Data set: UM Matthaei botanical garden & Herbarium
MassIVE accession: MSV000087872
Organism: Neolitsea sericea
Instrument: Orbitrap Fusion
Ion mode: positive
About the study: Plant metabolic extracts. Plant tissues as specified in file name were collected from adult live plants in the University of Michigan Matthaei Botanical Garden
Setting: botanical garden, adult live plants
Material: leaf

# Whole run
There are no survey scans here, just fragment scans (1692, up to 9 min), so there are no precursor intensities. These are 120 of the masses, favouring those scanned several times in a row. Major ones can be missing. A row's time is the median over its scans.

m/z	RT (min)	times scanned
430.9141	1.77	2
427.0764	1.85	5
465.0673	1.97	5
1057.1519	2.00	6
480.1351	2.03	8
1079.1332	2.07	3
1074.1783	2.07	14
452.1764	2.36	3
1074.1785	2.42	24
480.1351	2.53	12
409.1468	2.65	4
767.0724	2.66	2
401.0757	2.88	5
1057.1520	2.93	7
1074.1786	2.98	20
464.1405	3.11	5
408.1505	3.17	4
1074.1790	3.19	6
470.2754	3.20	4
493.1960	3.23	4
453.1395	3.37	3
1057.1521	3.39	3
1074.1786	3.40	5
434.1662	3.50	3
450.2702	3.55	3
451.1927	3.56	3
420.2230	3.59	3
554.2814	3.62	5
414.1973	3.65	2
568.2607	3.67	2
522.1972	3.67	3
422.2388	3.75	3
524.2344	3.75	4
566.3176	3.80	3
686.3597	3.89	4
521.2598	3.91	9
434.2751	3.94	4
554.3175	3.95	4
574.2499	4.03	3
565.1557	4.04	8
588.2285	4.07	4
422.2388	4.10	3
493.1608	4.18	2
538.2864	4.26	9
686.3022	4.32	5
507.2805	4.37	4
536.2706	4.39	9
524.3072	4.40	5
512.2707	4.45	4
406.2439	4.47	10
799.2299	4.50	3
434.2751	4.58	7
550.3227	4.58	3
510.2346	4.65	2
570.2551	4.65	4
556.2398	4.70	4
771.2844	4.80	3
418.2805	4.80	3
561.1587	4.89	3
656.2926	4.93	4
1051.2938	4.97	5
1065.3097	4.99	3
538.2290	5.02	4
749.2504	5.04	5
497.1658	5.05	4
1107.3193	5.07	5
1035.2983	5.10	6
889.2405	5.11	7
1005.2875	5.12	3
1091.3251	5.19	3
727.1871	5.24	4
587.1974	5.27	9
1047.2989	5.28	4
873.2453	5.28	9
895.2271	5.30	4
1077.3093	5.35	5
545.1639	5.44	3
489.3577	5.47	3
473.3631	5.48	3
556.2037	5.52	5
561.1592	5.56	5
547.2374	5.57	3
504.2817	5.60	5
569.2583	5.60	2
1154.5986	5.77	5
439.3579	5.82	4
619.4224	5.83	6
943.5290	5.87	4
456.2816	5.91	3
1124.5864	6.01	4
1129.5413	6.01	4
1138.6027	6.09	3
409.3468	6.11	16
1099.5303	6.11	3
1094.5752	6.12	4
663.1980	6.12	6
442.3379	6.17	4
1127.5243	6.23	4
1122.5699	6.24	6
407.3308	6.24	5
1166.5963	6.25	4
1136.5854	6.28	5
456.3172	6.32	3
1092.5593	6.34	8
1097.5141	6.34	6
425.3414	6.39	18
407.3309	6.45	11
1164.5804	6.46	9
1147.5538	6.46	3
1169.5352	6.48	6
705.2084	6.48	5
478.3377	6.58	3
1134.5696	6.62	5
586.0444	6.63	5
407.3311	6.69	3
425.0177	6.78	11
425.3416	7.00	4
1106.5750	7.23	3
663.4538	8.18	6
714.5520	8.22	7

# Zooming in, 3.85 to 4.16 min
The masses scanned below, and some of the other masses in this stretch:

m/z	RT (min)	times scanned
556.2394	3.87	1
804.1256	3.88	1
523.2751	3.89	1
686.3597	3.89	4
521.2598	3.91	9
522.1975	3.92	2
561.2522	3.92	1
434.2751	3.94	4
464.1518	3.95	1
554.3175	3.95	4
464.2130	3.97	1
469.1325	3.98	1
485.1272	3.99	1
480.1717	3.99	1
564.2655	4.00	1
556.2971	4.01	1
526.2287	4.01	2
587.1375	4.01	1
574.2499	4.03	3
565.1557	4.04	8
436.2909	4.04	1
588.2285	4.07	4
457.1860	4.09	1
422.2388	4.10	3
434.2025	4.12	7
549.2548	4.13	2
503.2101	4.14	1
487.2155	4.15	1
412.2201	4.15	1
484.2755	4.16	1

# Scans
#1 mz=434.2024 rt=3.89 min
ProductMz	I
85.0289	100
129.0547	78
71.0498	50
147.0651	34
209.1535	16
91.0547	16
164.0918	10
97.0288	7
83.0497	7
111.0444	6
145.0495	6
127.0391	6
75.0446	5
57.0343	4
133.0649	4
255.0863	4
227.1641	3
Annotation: Ion C19H32NO10+, likely [M+NH4]+ of C19H28O10; structure open. (p = 1.00). Likely class: Organooxygen compounds.
Structure candidates for C19H28O10 [M+NH4]+, most likely first:
hydrangeifolin I, CC1OC(OCC2OC(OCc3ccccc3)C(O)C(O)C2O)C(O)C(O)C1O, p=0.15
CC1OC(OC2C(OCc3ccccc3)OC(CO)C(O)C2O)C(O)C(O)C1O, p=0.12
none of these, p=0.73
Assigned peaks:
m/z 57.0343 C3H5O+
m/z 71.0498 C4H7O+
m/z 75.0446 C3H7O2+
m/z 83.0497 C5H7O+
m/z 85.0289 C4H5O2+
m/z 91.0547 C7H7+
m/z 97.0288 C5H5O2+
m/z 111.0444 C6H7O2+
m/z 127.0391 C6H7O3+
m/z 129.0547 C6H9O3+
m/z 145.0495 C6H9O4+
m/z 147.0651 C6H11O4+
m/z 164.0918 C6H14NO4+
m/z 209.1535 C13H21O2+

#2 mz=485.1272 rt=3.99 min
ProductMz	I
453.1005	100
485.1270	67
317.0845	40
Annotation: Ion C19H26NaO13+, likely [M+Na]+ of C19H26O13; structure open. (p = 0.96).
Assigned peaks:
m/z 317.0845 C11H18NaO9+ (loss of C8H8O4)
m/z 453.1005 C18H22NaO12+ (loss of CH4O)
m/z 485.1270 C19H26NaO13+ precursor

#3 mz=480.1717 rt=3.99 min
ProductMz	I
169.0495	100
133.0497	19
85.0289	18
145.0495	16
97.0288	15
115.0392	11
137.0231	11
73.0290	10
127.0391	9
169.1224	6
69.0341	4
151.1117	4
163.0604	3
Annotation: Elutes with scan 2, and the two masses fit one molecule, C19H26O13, as [M+Na]+ there and [M+NH4]+ here. The ion is then C19H30NO13+.
Assigned peaks:
m/z 69.0341 C4H5O+
m/z 73.0290 C3H5O2+
m/z 85.0289 C4H5O2+
m/z 97.0288 C5H5O2+
m/z 115.0392 C5H7O3+
m/z 127.0391 C6H7O3+
m/z 133.0497 C5H9O4+
m/z 137.0231 C7H5O3+
m/z 145.0495 C6H9O4+
m/z 163.0604 C6H11O5+
m/z 169.0495 C8H9O4+

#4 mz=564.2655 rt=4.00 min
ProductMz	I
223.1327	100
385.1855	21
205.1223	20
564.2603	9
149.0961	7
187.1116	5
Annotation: Ion C25H42NO13+, likely [M+NH4]+ of C25H38O13; structure open. (p = 0.99).
Assigned peaks:
m/z 149.0961 C10H13O+
m/z 187.1116 C13H15O+
m/z 205.1223 C13H17O2+
m/z 223.1327 C13H19O3+
m/z 385.1855 C19H29O8+ (loss of C6H13NO5)
m/z 564.2603 C25H42NO13+ precursor

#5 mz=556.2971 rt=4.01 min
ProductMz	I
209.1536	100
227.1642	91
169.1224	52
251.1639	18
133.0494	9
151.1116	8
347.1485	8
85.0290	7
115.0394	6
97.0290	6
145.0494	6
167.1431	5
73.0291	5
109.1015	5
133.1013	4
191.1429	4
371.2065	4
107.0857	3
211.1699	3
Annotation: Ion formula C24H46NO13+; adduct and structure open. (p = 0.95).
Assigned peaks:
m/z 73.0291 C3H5O2+
m/z 85.0290 C4H5O2+
m/z 97.0290 C5H5O2+
m/z 109.1015 C8H13+
m/z 115.0394 C5H7O3+
m/z 133.0494 C5H9O4+
m/z 133.1013 C10H13+
m/z 145.0494 C6H9O4+
m/z 151.1116 C10H15O+
m/z 167.1431 C11H19O+
m/z 169.1224 C10H17O2+
m/z 191.1429 C13H19O+
m/z 209.1536 C13H21O2+
m/z 227.1642 C13H23O3+
m/z 251.1639 C15H23O3+

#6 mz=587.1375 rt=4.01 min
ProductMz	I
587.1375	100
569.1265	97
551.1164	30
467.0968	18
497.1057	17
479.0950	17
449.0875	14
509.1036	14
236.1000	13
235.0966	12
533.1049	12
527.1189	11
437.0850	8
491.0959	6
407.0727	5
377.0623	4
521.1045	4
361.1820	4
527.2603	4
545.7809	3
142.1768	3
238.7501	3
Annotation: C26H28O14, [M+Na]+: Schaftoside or an isomer (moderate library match). O=c1cc(-c2ccc(O)cc2)oc2c(C3OCC(O)C(O)C3O)c(O)c(C3OC(CO)C(O)C(O)C3O)c(O)c12 Ambiguous: Isoschaftoside (O=c1cc(-c2ccc(O)cc2)oc2c(C3OC(CO)C(O)C(O)C3O)c(O)c(C3OCC(O)C(O)C3O)c(O)c12) fits too. Class: Phenylpropanoids and polyketides > Flavonoids.
Assigned peaks:
m/z 377.0623 C19H14NaO7+
m/z 437.0850 C21H18NaO9+ (loss of C5H10O5)
m/z 449.0875 C24H17O9+
m/z 467.0968 C24H19O10+
m/z 479.0950 C23H20NaO10+ (loss of C3H8O4)
m/z 497.1057 C23H22NaO11+ (loss of C3H6O3)
m/z 527.1189 C26H23O12+
m/z 569.1265 C26H26NaO13+ (loss of H2O)
m/z 587.1375 C26H28NaO14+ precursor

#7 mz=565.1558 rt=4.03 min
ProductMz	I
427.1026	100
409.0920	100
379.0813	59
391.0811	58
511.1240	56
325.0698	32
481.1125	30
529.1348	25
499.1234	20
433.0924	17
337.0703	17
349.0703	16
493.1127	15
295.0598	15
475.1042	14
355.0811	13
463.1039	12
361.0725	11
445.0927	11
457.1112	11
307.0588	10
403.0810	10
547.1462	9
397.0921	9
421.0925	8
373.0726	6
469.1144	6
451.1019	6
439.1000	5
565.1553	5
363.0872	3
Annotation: Comes out with scan 6, and together they fit one molecule, C26H28O14, as [M+Na]+ there and [M+H]+ here. From this scan alone: [M+H]+ of Isoschaftoside (C26H28O14); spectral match. O=c1cc(-c2ccc(O)cc2)oc2c(C3OC(CO)C(O)C(O)C3O)c(O)c(C3OCC(O)C(O)C3O)c(O)c12 Alternative with the same formula: Schaftoside (O=c1cc(-c2ccc(O)cc2)oc2c(C3OCC(O)C(O)C3O)c(O)c(C3OC(CO)C(O)C(O)C3O)c(O)c12). Belongs to Phenylpropanoids and polyketides / Flavonoids.
Assigned peaks:
m/z 295.0598 C17H11O5+
m/z 337.0703 C19H13O6+
m/z 355.0811 C19H15O7+
m/z 403.0810 C23H15O7+
m/z 421.0925 C23H17O8+
m/z 427.1026 C22H19O9+ (loss of C4H10O5)
m/z 433.0924 C24H17O8+
m/z 445.0927 C25H17O8+
m/z 463.1039 C25H19O9+
m/z 475.1042 C26H19O9+
m/z 481.1125 C25H21O10+
m/z 493.1127 C26H21O10+
m/z 499.1234 C25H23O11+
m/z 511.1240 C26H23O11+ (loss of 3 H2O)
m/z 529.1348 C26H25O12+ (loss of 2 H2O)
m/z 565.1553 C26H29O14+ precursor

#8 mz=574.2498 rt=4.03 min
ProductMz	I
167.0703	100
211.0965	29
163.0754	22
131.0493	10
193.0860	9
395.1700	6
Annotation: Ion C26H40NO13+, likely [M+NH4]+ of C26H36O13; structure open. (p = 0.97).
Assigned peaks:
m/z 131.0493 C9H7O+
m/z 163.0754 C10H11O2+
m/z 167.0703 C9H11O3+
m/z 193.0860 C11H13O3+
m/z 211.0965 C11H15O4+
m/z 395.1700 C20H27O8+ (loss of C6H13NO5)

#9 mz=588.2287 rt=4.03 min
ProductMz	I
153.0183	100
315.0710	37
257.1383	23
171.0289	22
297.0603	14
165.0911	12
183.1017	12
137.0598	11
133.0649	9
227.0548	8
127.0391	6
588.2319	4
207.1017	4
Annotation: Ion C26H38NO14+, likely [M+NH4]+ of C26H34O14; structure open. (p = 0.99).
Structure candidates for C26H34O14 [M+NH4]+, most likely first:
COc1cc(CCCO)ccc1OC(CO)COC1OC(COC(=O)c2cc(O)c(O)c(O)c2)C(O)C(O)C1O (in silico), p=0.15
none of these, p=0.85
Assigned peaks:
m/z 127.0391 C6H7O3+
m/z 133.0649 C9H9O+
m/z 137.0598 C8H9O2+
m/z 153.0183 C7H5O4+
m/z 165.0911 C10H13O2+
m/z 171.0289 C7H7O5+
m/z 183.1017 C10H15O3+
m/z 207.1017 C12H15O3+
m/z 227.0548 C10H11O6+
m/z 257.1383 C13H21O5+
m/z 297.0603 C13H13O8+
m/z 315.0710 C13H15O9+
m/z 588.2319 C26H38NO14+ precursor

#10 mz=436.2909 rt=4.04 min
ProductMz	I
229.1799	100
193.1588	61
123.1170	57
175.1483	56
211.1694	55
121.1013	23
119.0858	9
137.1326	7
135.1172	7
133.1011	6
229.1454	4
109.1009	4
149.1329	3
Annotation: Formula C21H38O8 ([M+NH4]+), rings plus double bonds: 3. No structure assigned.
Assigned peaks:
m/z 119.0858 C9H11+
m/z 121.1013 C9H13+
m/z 123.1170 C9H15+
m/z 133.1011 C10H13+
m/z 135.1172 C10H15+
m/z 137.1326 C10H17+
m/z 175.1483 C13H19+
m/z 193.1588 C13H21O+
m/z 211.1694 C13H23O2+
m/z 229.1799 C13H25O3+

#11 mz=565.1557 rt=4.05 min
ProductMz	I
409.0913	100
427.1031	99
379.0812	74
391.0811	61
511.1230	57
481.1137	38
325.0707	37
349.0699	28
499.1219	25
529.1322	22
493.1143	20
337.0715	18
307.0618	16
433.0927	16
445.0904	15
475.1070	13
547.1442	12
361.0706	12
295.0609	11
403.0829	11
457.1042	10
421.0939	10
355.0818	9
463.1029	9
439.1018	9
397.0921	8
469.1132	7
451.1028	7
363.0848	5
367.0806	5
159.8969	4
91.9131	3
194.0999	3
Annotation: Elutes with scan 6, and the two masses fit one molecule, C26H28O14, as [M+Na]+ there and [M+H]+ here. Going by this scan only: [M+H]+, C26H28O14, O=c1cc(-c2ccc(O)cc2)oc2c(C3OC(CO)C(O)C(O)C3O)c(O)c(C3OCC(O)C(O)C3O)c(O)c12, Isoschaftoside [level 2] Ambiguous: Schaftoside (O=c1cc(-c2ccc(O)cc2)oc2c(C3OCC(O)C(O)C3O)c(O)c(C3OC(CO)C(O)C(O)C3O)c(O)c12) fits too. Compound class: Phenylpropanoids and polyketides / Flavonoids.
Assigned peaks:
m/z 295.0609 C17H11O5+
m/z 325.0707 C18H13O6+
m/z 337.0715 C19H13O6+
m/z 355.0818 C19H15O7+
m/z 367.0806 C20H15O7+ (loss of C6H14O7)
m/z 427.1031 C22H19O9+ (loss of C4H10O5)
m/z 433.0927 C24H17O8+
m/z 439.1018 C23H19O9+
m/z 463.1029 C25H19O9+
m/z 481.1137 C25H21O10+
m/z 493.1143 C26H21O10+
m/z 511.1230 C26H23O11+ (loss of 3 H2O)

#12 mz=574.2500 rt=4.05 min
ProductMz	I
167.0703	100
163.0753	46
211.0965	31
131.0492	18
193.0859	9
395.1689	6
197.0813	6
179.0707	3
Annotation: Ion C26H40NO13+, likely [M+NH4]+ of C26H36O13; structure open. (p = 0.97).
Assigned peaks:
m/z 131.0492 C9H7O+
m/z 163.0753 C10H11O2+
m/z 167.0703 C9H11O3+
m/z 193.0859 C11H13O3+
m/z 197.0813 C10H13O4+
m/z 211.0965 C11H15O4+

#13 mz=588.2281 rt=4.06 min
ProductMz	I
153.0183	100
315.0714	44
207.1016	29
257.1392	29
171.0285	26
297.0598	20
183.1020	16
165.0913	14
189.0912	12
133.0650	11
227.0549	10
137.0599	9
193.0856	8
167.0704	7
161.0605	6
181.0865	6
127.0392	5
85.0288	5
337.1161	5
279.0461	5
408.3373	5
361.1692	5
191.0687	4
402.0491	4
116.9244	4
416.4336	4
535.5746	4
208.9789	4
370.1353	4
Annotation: Ion C26H38NO14+, likely [M+NH4]+ of C26H34O14; structure open. (p = 0.99).
Structure candidates for C26H34O14 [M+NH4]+, most likely first:
COc1cc(CCCO)ccc1OC(CO)COC1OC(COC(=O)c2cc(O)c(O)c(O)c2)C(O)C(O)C1O (in silico), p=0.15
none of these, p=0.85
Assigned peaks:
m/z 85.0288 C4H5O2+
m/z 127.0392 C6H7O3+
m/z 133.0650 C9H9O+
m/z 137.0599 C8H9O2+
m/z 153.0183 C7H5O4+
m/z 161.0605 C10H9O2+
m/z 165.0913 C10H13O2+
m/z 167.0704 C9H11O3+
m/z 171.0285 C7H7O5+
m/z 181.0865 C10H13O3+
m/z 183.1020 C10H15O3+
m/z 189.0912 C12H13O2+
m/z 193.0856 C11H13O3+
m/z 207.1016 C12H15O3+
m/z 227.0549 C10H11O6+
m/z 257.1392 C13H21O5+
m/z 297.0598 C13H13O8+
m/z 315.0714 C13H15O9+

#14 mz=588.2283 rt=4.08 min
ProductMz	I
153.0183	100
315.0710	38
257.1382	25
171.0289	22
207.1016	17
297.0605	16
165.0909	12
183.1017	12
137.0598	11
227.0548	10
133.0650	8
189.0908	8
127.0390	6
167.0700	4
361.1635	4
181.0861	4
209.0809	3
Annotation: Ion C26H38NO14+, likely [M+NH4]+ of C26H34O14; structure open. (p = 0.99).
Structure candidates for C26H34O14 [M+NH4]+, most likely first:
COc1cc(CCCO)ccc1OC(CO)COC1OC(COC(=O)c2cc(O)c(O)c(O)c2)C(O)C(O)C1O (in silico), p=0.15
none of these, p=0.85
Assigned peaks:
m/z 127.0390 C6H7O3+
m/z 133.0650 C9H9O+
m/z 137.0598 C8H9O2+
m/z 153.0183 C7H5O4+
m/z 165.0909 C10H13O2+
m/z 171.0289 C7H7O5+
m/z 183.1017 C10H15O3+
m/z 189.0908 C12H13O2+
m/z 207.1016 C12H15O3+
m/z 227.0548 C10H11O6+
m/z 257.1382 C13H21O5+
m/z 297.0605 C13H13O8+
m/z 315.0710 C13H15O9+

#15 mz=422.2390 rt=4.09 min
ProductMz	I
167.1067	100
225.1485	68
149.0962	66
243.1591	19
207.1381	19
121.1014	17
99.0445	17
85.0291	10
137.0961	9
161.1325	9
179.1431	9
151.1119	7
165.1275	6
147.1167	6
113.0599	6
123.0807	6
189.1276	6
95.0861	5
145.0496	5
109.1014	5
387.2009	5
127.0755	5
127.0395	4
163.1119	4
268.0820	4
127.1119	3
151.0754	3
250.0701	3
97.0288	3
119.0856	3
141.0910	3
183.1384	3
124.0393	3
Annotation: Ion C19H36NO9+, likely [M+NH4]+ of C19H32O9; structure open. (p = 0.96).
Assigned peaks:
m/z 85.0291 C4H5O2+
m/z 95.0861 C7H11+
m/z 99.0445 C5H7O2+
m/z 109.1014 C8H13+
m/z 113.0599 C6H9O2+
m/z 121.1014 C9H13+
m/z 123.0807 C8H11O+
m/z 127.0395 C6H7O3+
m/z 127.0755 C7H11O2+
m/z 137.0961 C9H13O+
m/z 145.0496 C6H9O4+
m/z 147.1167 C11H15+
m/z 149.0962 C10H13O+
m/z 151.1119 C10H15O+
m/z 161.1325 C12H17+
m/z 163.1119 C11H15O+
m/z 165.1275 C11H17O+
m/z 167.1067 C10H15O2+
m/z 179.1431 C12H19O+
m/z 189.1276 C13H17O+
m/z 207.1381 C13H19O2+
m/z 225.1485 C13H21O3+ (loss of C6H15NO6)
m/z 243.1591 C13H23O4+ (loss of C6H13NO5)
m/z 387.2009 C19H31O8+ (loss of H2O + NH3)

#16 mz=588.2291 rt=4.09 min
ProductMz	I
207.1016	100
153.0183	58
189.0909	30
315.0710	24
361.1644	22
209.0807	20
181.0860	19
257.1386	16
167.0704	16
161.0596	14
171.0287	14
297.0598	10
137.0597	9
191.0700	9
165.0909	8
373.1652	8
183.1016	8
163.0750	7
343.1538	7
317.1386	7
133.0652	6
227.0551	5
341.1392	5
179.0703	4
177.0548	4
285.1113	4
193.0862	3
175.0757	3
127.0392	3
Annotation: Ion C26H38NO14+, likely [M+NH4]+ of C26H34O14; structure open. (p = 0.95).
Structure candidates for C26H34O14 [M+NH4]+, most likely first:
COc1cc(CCCO)ccc1OC(CO)COC1OC(COC(=O)c2cc(O)c(O)c(O)c2)C(O)C(O)C1O (in silico), p=0.15
none of these, p=0.85
Assigned peaks:
m/z 133.0652 C9H9O+
m/z 137.0597 C8H9O2+
m/z 153.0183 C7H5O4+
m/z 161.0596 C10H9O2+
m/z 163.0750 C10H11O2+
m/z 165.0909 C10H13O2+
m/z 167.0704 C9H11O3+
m/z 171.0287 C7H7O5+
m/z 179.0703 C10H11O3+
m/z 181.0860 C10H13O3+
m/z 183.1016 C10H15O3+
m/z 189.0909 C12H13O2+
m/z 191.0700 C11H11O3+
m/z 207.1016 C12H15O3+
m/z 209.0807 C11H13O4+
m/z 227.0551 C10H11O6+
m/z 257.1386 C13H21O5+
m/z 297.0598 C13H13O8+
m/z 315.0710 C13H15O9+
m/z 317.1386 C18H21O5+
m/z 343.1538 C20H23O5+
m/z 361.1644 C20H25O6+
m/z 373.1652 C21H25O6+

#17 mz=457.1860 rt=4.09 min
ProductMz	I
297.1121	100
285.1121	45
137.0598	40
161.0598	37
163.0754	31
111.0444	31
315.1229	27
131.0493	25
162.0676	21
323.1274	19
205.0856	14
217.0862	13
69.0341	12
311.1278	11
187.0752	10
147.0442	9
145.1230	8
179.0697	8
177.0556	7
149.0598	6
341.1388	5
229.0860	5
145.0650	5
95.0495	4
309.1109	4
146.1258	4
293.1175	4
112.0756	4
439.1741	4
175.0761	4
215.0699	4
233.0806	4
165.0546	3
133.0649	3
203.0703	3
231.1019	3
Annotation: Ion formula C25H29O8+; adduct and structure open. (p = 0.93).
Assigned peaks:
m/z 69.0341 C4H5O+
m/z 95.0495 C6H7O+
m/z 111.0444 C6H7O2+
m/z 131.0493 C9H7O+
m/z 137.0598 C8H9O2+
m/z 145.0650 C10H9O+
m/z 145.1230 C8H17O2+
m/z 147.0442 C9H7O2+
m/z 149.0598 C9H9O2+
m/z 161.0598 C10H9O2+
m/z 162.0676 C10H10O2+•
m/z 163.0754 C10H11O2+
m/z 177.0556 C10H9O3+
m/z 179.0697 C10H11O3+
m/z 187.0752 C12H11O2+
m/z 205.0856 C12H13O3+
m/z 217.0862 C13H13O3+
m/z 229.0860 C14H13O3+
m/z 285.1121 C17H17O4+ (loss of C8H12O4)
m/z 297.1121 C18H17O4+ (loss of C7H12O4)
m/z 311.1278 C19H19O4+ (loss of C6H10O4)
m/z 315.1229 C18H19O5+ (loss of C7H10O3)
m/z 323.1274 C20H19O4+ (loss of C5H10O4)
m/z 341.1388 C20H21O5+ (loss of C5H8O3)

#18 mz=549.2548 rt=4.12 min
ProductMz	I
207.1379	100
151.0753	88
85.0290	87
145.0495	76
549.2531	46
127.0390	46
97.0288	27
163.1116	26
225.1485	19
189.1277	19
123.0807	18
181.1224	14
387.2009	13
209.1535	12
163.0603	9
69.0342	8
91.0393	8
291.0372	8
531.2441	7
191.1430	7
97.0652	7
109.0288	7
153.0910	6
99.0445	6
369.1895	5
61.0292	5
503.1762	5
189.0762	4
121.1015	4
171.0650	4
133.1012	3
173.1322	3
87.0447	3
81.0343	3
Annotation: Ion formula C25H41O13+; adduct and structure open. (p = 1.00).
Assigned peaks:
m/z 61.0292 C2H5O2+
m/z 69.0342 C4H5O+
m/z 85.0290 C4H5O2+
m/z 91.0393 C3H7O3+
m/z 97.0288 C5H5O2+
m/z 97.0652 C6H9O+
m/z 99.0445 C5H7O2+
m/z 109.0288 C6H5O2+
m/z 123.0807 C8H11O+
m/z 127.0390 C6H7O3+
m/z 145.0495 C6H9O4+
m/z 151.0753 C9H11O2+
m/z 153.0910 C9H13O2+
m/z 163.0603 C6H11O5+
m/z 163.1116 C11H15O+
m/z 181.1224 C11H17O2+
m/z 189.0762 C8H13O5+
m/z 189.1277 C13H17O+
m/z 191.1430 C13H19O+
m/z 207.1379 C13H19O2+
m/z 209.1535 C13H21O2+
m/z 225.1485 C13H21O3+
m/z 387.2009 C19H31O8+ (loss of C6H10O5)
m/z 531.2441 C25H39O12+ (loss of H2O)
m/z 549.2531 C25H41O13+ precursor

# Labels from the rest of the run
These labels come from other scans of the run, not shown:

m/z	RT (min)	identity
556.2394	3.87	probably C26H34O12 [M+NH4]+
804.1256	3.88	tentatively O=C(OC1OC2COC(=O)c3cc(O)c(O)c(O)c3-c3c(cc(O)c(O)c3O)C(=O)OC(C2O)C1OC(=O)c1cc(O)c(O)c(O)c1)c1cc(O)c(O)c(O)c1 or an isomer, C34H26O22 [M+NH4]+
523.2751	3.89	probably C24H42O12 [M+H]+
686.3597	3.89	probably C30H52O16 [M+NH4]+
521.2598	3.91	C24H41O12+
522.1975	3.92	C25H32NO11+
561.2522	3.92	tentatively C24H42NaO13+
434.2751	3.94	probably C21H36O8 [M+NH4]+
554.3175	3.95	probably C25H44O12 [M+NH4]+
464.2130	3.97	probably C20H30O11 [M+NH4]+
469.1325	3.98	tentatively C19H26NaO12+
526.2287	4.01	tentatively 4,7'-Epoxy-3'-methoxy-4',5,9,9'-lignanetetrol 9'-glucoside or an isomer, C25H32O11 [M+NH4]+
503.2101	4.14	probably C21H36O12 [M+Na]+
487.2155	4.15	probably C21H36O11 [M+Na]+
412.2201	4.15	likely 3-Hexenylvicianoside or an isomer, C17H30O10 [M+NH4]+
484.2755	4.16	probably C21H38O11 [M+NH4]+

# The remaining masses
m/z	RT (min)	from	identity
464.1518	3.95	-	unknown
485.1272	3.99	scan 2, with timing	probably [M+Na]+ of the molecule that gives 480.1717 (C19H26O13)
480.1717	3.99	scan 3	probably C19H26O13 [M+NH4]+
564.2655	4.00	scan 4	probably C25H38O13 [M+NH4]+
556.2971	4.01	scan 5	C24H46NO13+
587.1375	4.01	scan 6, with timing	tentatively Schaftoside or an isomer, C26H28O14 [M+Na]+, though it may just be [M+Na]+ of the molecule that gives 565.1557 (putatively Isoschaftoside or an isomer)
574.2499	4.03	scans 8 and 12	probably C26H36O13 [M+NH4]+
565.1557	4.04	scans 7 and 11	putatively Isoschaftoside or an isomer, C26H28O14 [M+H]+
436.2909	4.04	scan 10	probably C21H38O8 [M+NH4]+
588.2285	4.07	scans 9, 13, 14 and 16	probably C26H34O14 [M+NH4]+
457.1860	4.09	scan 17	C25H29O8+
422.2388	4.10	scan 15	probably C19H32O9 [M+NH4]+
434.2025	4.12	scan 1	probably C19H28O10 [M+NH4]+
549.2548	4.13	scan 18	C25H41O13+

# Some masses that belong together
- At 3.99 min, 2 masses probably come from one molecule, C19H26O13: 480.1717 [M+NH4]+ and 485.1272 [M+Na]+.